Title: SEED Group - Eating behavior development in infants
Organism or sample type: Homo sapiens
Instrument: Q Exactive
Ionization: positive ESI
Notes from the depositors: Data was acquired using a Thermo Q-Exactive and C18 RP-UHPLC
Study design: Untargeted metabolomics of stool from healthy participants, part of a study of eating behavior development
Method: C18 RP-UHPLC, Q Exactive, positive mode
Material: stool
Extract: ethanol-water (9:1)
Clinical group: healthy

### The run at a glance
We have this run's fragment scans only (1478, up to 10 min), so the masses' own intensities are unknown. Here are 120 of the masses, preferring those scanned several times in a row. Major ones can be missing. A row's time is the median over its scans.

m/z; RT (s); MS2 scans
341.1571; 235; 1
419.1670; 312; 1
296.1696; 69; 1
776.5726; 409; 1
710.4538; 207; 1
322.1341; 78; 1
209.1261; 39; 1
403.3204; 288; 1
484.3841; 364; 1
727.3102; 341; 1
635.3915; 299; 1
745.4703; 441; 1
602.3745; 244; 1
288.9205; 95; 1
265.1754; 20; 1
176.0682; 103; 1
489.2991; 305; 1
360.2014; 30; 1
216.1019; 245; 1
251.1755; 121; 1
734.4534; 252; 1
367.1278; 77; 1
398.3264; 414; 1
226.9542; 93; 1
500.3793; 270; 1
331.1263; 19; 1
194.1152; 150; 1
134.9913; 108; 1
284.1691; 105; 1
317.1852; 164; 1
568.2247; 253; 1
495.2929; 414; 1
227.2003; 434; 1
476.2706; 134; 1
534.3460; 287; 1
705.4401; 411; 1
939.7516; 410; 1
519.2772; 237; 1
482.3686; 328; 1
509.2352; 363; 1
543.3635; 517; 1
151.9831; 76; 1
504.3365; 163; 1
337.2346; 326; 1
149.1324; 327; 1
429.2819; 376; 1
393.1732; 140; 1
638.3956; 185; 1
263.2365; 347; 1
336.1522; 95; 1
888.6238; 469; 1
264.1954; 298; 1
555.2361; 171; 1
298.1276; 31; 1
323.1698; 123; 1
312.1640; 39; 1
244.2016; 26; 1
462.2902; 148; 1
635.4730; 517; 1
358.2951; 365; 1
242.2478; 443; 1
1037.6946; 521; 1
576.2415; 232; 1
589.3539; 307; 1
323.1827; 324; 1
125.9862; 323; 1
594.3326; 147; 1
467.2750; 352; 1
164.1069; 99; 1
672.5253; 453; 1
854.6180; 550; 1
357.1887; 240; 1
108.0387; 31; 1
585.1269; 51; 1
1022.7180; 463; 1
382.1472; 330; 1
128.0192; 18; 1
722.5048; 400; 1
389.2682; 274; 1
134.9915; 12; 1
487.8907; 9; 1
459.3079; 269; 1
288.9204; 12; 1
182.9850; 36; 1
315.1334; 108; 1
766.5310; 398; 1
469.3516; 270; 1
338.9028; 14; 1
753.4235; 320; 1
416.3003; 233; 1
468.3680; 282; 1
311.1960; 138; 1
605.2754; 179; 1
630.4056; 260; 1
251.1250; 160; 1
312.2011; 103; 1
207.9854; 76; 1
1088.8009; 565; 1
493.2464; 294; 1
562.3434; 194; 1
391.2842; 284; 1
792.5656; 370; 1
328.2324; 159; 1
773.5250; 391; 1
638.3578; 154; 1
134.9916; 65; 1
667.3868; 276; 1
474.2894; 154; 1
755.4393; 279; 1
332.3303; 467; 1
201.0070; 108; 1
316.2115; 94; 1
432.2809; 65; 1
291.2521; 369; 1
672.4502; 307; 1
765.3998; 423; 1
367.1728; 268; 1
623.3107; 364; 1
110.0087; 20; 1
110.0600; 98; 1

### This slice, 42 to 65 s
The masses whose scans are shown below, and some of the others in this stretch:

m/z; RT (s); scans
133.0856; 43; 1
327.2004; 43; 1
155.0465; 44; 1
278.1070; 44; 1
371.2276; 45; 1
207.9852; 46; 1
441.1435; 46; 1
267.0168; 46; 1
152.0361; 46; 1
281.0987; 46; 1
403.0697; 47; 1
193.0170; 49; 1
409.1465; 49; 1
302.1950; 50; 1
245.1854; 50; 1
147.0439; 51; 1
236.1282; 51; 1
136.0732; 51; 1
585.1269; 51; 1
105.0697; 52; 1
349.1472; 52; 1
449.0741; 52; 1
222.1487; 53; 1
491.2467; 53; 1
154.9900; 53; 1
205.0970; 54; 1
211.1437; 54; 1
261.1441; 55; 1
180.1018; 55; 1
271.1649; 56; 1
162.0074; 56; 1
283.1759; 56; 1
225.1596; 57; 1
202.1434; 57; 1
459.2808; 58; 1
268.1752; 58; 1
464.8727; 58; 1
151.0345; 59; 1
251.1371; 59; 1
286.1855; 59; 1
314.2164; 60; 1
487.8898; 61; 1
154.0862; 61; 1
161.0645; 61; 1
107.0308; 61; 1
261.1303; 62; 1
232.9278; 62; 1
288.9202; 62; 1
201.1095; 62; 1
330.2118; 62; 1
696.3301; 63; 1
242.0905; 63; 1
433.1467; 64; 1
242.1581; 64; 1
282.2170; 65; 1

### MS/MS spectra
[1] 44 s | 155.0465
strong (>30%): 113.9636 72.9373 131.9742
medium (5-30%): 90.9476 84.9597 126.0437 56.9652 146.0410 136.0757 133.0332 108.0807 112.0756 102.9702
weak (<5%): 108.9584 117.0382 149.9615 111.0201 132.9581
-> Formula: undetermined. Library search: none.

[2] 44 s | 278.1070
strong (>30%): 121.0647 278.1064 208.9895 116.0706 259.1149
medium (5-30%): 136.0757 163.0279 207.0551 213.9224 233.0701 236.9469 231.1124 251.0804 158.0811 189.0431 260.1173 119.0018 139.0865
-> Fragments with one fitting formula: 158.0811 C7H12NO3+, 139.0865 C7H11N2O+, 136.0757 C8H10NO+, 121.0647 C8H9O+, 116.0706 C5H10NO2+. Formula: undetermined. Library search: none.

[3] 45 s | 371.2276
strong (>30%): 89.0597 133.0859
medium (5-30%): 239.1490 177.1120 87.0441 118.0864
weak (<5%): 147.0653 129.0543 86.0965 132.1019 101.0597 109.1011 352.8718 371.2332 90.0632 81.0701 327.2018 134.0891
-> [M+H]+ of C16H34O9, probably Octaethylene glycol, OCCOCCOCCOCCOCCOCCOCCOCCO. Likely class: Organooxygen compounds.
Peak formulas, by exact mass:
  239.1490 = C10H23O6+
  177.1120 = C8H17O4+
  147.0653 = C6H11O4+
  129.0543 = C6H9O3+
  89.0597 = C4H9O2+
  87.0441 = C4H7O2+
Ranked candidates for C16H34O9 [M+H]+:
  Octaethylene glycol, OCCOCCOCCOCCOCCOCCOCCOCCO (0.89)
  something else (0.11)

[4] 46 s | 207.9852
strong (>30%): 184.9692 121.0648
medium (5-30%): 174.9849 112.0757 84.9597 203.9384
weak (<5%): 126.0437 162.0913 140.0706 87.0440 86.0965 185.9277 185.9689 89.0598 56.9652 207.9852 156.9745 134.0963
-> Likely calcium adduct ion: CaC6H6N3OS+.

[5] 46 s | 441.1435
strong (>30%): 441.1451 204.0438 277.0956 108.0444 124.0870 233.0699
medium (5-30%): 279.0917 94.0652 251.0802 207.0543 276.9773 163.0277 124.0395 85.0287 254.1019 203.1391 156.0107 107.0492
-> [M+H]+ of C18H24N4O7S; best candidate, uncertain: Cc1cc(C)nc(NS(=O)(=O)c2ccc(NC3OC(CO)C(O)C(O)C3O)cc2)n1. Likely class: Benzene and substituted derivatives.
Peak formulas, by exact mass:
  441.1451 = precursor
  279.0917 = C12H15N4O2S+
  277.0956 = C9H17N4O4S+
  254.1019 = C12H16NO5+
  203.1391 = C9H19N2O3+
  156.0107 = C6H6NO2S+
  124.0870 = C6H10N3+
  124.0395 = C6H6NO2+
  108.0444 = C6H6NO+
  107.0492 = C7H7O+
  94.0652 = C6H8N+
  85.0287 = C4H5O2+
Ranked candidates for C18H24N4O7S [M+H]+:
  Cc1cc(C)nc(NS(=O)(=O)c2ccc(NC3OC(CO)C(O)C(O)C3O)cc2)n1 (0.65)
  something else (0.35)

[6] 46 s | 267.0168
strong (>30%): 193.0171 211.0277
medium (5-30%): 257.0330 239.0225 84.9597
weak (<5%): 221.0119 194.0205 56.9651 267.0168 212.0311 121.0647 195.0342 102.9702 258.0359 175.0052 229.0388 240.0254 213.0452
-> Likely metal adduct ion.

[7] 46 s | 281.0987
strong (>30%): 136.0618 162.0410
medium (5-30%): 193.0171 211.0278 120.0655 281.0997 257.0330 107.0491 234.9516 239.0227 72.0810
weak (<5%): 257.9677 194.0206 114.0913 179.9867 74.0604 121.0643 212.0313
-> [M+H]+ of C10H12N6O4; best candidate, uncertain: 3-hydroxy-2-(7H-purin-6-ylcarbamoylamino)butanoic acid, CC(O)C(NC(=O)Nc1ncnc2nc[nH]c12)C(=O)O.
Peak formulas, by exact mass:
  281.0997 = precursor
  162.0410 = C6H4N5O+
  136.0618 = C5H6N5+
  120.0655 = C4H10NO3+
  72.0810 = C4H10N+
Ranked candidates for C10H12N6O4 [M+H]+:
  3-hydroxy-2-(7H-purin-6-ylcarbamoylamino)butanoic acid, CC(O)C(NC(=O)Nc1ncnc2nc[nH]c12)C(=O)O (0.61)
  something else (0.39)

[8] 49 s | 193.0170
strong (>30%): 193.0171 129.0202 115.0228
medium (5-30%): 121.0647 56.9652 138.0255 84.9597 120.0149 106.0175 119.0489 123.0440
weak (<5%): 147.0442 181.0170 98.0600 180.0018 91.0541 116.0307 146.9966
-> Formula: undetermined. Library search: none.

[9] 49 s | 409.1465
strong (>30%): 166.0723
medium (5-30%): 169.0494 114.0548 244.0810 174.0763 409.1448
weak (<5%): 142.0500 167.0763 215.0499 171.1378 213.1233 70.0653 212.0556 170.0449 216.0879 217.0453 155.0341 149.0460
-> Fragments with one fitting formula: 166.0723 C6H8N5O+, 114.0548 C5H8NO2+. Formula candidates: C16H21N6O7+ 0.41. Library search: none.

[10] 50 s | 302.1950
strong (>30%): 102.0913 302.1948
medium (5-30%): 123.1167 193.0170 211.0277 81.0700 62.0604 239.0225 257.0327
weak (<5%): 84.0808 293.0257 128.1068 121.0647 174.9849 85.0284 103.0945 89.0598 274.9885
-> [M+H]+ of C15H27NO5; best candidate, uncertain: CC1(C)CC(OC(=O)CCC(=O)O)CC(C)(C)N1CCO.
Peak formulas, by exact mass:
  302.1948 = precursor
  123.1167 = C9H15+
  102.0913 = C5H12NO+
  81.0700 = C6H9+
  62.0604 = C2H8NO+
Ranked candidates for C15H27NO5 [M+H]+:
  CC1(C)CC(OC(=O)CCC(=O)O)CC(C)(C)N1CCO (0.62)
  CC1(C)CC(O)CC(C)(C)N1CCOC(=O)CCC(=O)O (0.05)
  CCON1C(C)(C)CC(OC(=O)CCC(=O)O)CC1(C)C (0.04)
  CC(O)N1C(C)(C)CC(OC(=O)CCC(=O)O)CC1(C)C (0.03)
  something else (0.26)

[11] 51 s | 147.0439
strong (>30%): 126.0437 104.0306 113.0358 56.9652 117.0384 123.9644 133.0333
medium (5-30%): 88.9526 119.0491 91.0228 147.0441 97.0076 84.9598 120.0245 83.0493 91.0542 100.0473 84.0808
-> Neutral losses: CO to 119.0491. Fragments with one fitting formula: 91.0542 C7H7+, 84.0808 C5H10N+, 83.0493 C5H7O+. Formula: undetermined. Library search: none.

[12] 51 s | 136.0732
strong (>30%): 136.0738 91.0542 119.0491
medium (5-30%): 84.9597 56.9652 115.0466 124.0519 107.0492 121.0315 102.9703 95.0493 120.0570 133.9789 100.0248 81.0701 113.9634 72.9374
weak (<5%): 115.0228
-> Composition C6H11NNaO+; not identified further. This ion alone may not settle the call.

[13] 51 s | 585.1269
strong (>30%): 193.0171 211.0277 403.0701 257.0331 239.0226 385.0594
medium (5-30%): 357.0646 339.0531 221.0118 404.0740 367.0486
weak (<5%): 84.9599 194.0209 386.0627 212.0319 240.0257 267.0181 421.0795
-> Formula candidates: C25H29O14S+ 0.36. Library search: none.

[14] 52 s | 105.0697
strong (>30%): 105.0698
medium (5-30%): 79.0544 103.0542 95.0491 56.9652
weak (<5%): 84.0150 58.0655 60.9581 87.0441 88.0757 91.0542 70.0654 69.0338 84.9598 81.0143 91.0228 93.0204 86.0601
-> Composition C8H9+; not identified further.

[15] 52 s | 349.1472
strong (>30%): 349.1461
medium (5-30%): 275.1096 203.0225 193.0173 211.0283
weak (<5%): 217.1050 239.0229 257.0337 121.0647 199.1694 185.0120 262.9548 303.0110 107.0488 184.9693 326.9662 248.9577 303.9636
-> Neutral losses: C5H8O4 to 217.1050. Fragments with one fitting formula: 121.0647 C8H9O+. Formula: undetermined. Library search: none.

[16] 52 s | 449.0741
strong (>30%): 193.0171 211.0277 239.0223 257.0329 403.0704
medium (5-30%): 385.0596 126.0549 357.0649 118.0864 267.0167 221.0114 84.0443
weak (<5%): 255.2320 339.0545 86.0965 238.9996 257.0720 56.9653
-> Neutral losses: CH2O2 to 403.0704, CH2O2 + H2O to 385.0596. Fragments with one fitting formula: 126.0549 C6H8NO2+, 118.0864 C5H12NO2+, 84.0443 C4H6NO+. Formula candidates: C20H18ClN2O8+ 0.23. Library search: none.

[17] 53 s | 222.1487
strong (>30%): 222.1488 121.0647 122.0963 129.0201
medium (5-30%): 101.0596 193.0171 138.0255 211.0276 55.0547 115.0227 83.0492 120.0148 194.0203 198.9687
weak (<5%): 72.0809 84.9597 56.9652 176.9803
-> Best ion formula, uncertain: C13H20NO2+.
Peak formulas, by exact mass:
  222.1488 = precursor
  122.0963 = C8H12N+
  121.0647 = C8H9O+
  101.0596 = C5H9O2+
  83.0492 = C5H7O+
  72.0809 = C4H10N+
  55.0547 = C4H7+

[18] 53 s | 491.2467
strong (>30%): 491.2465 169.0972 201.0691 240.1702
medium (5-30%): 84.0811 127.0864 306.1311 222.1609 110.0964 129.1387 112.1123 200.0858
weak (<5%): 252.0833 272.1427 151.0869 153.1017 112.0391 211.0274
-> Fragments with one fitting formula: 169.0972 C8H13N2O2+, 151.0869 C8H11N2O+, 129.1387 C7H17N2+, 127.0864 C6H11N2O+, 112.1123 C7H14N+, 112.0391 C5H6NO2+, 110.0964 C7H12N+, 84.0811 C5H10N+. Formula: undetermined. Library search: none.

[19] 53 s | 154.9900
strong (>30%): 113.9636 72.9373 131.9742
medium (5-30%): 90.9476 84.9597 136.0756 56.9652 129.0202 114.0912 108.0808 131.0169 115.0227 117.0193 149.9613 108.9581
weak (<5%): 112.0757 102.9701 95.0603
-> Likely inorganic or metal-containing ion.

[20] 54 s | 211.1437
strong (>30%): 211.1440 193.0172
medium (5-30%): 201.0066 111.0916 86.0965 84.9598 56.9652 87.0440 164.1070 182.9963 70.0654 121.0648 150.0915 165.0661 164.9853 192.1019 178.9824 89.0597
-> C11H19N2O2+; most likely C11H15NO2 as [M+NH4]+. No structure assigned.

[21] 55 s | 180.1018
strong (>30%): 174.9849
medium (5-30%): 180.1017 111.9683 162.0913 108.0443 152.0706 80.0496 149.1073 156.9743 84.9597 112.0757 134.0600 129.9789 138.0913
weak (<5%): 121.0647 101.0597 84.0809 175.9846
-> C10H14NO2+; most likely C10H13NO2 as [M+H]+. No structure assigned. Some main peaks are unassigned, so the spectrum may be mixed.

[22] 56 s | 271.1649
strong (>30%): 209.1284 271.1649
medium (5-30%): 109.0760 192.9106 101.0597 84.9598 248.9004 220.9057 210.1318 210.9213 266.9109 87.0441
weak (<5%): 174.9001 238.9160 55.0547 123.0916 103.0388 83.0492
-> C13H23N2O4+; most likely C13H22N2O4 as [M+H]+. No structure assigned. A better scan would help confirm this.
Peak formulas, by exact mass:
  271.1649 = precursor
  209.1284 = C11H17N2O2+ loss of C2H6O2
  109.0760 = C6H9N2+
  101.0597 = C5H9O2+
  87.0441 = C4H7O2+
  55.0547 = C4H7+

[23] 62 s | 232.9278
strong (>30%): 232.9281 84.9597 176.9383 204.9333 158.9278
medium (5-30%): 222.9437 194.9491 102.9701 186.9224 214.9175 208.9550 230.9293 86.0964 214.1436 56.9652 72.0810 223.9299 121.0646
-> Likely inorganic or metal-containing ion.

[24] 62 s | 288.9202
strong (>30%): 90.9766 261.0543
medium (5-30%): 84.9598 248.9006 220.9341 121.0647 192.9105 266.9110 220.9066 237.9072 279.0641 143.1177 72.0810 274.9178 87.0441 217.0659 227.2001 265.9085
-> Likely inorganic or metal-containing ion. A better scan would help confirm this.

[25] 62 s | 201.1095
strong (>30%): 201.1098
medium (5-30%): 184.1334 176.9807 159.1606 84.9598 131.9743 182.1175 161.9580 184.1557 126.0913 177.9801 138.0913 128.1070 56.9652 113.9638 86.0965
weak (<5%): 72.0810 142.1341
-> Fragments with one fitting formula: 128.1070 C7H14NO+, 126.0913 C7H12NO+, 72.0810 C4H10N+. Formula: undetermined. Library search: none.

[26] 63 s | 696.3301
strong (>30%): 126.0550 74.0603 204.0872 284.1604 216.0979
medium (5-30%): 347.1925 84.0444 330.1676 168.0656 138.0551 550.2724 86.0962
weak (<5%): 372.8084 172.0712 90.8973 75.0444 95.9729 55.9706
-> Fragments with one fitting formula: 168.0656 C8H10NO3+, 138.0551 C7H8NO2+, 126.0550 C6H8NO2+, 86.0962 C5H12N+, 84.0444 C4H6NO+, 74.0603 C3H8NO+. Formula: undetermined. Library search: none.

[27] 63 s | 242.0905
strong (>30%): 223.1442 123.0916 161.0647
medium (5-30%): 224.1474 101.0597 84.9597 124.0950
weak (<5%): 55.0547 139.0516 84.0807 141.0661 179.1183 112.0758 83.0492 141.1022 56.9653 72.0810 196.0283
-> Fragments with one fitting formula: 123.0916 C7H11N2+, 101.0597 C5H9O2+. Formula: undetermined. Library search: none.

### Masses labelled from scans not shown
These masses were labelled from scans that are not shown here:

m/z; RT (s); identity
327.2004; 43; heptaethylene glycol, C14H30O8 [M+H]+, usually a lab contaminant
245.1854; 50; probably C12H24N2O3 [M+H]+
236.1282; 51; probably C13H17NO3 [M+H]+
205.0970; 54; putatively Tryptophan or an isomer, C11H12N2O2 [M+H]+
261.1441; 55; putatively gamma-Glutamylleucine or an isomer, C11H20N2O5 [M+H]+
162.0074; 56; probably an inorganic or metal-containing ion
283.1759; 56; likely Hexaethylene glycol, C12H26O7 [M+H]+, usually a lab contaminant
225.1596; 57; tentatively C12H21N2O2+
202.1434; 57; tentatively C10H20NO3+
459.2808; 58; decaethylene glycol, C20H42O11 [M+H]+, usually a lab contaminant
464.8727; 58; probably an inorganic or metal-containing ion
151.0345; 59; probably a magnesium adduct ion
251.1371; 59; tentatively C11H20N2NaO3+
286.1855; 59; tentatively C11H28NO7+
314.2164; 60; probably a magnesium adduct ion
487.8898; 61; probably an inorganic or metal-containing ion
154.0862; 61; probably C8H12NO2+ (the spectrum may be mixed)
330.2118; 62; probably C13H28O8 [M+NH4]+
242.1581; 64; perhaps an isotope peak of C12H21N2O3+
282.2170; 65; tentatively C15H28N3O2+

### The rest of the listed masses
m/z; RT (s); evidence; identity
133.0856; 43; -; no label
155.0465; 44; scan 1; no label
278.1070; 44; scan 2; no label
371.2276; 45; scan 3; likely Octaethylene glycol, C16H34O9 [M+H]+, usually a lab contaminant
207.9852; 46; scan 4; probably a calcium adduct ion
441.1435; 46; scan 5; tentatively Cc1cc(C)nc(NS(=O)(=O)c2ccc(NC3OC(CO)C(O)C(O)C3O)cc2)n1, C18H24N4O7S [M+H]+
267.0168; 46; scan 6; probably a metal adduct ion
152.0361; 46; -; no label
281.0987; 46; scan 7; tentatively 3-hydroxy-2-(7H-purin-6-ylcarbamoylamino)butanoic acid, C10H12N6O4 [M+H]+
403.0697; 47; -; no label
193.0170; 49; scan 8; no label
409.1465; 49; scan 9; no label
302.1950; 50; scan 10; tentatively CC1(C)CC(OC(=O)CCC(=O)O)CC(C)(C)N1CCO, C15H27NO5 [M+H]+, usually a lab contaminant
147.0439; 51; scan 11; no label
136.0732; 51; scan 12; probably C6H11NNaO+
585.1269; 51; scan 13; no label
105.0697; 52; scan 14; probably C8H9+
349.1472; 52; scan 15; no label
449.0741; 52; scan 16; no label
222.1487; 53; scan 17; tentatively C13H20NO2+
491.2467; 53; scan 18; no label
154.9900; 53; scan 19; probably an inorganic or metal-containing ion
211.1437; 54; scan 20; probably C11H15NO2 [M+NH4]+
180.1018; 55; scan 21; probably C10H13NO2 [M+H]+ (the spectrum may be mixed)
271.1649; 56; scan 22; probably C13H22N2O4 [M+H]+
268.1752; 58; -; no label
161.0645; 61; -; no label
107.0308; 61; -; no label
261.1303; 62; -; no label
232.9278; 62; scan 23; probably an inorganic or metal-containing ion
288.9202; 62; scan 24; probably an inorganic or metal-containing ion
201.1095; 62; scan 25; no label
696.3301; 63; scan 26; no label
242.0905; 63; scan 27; no label
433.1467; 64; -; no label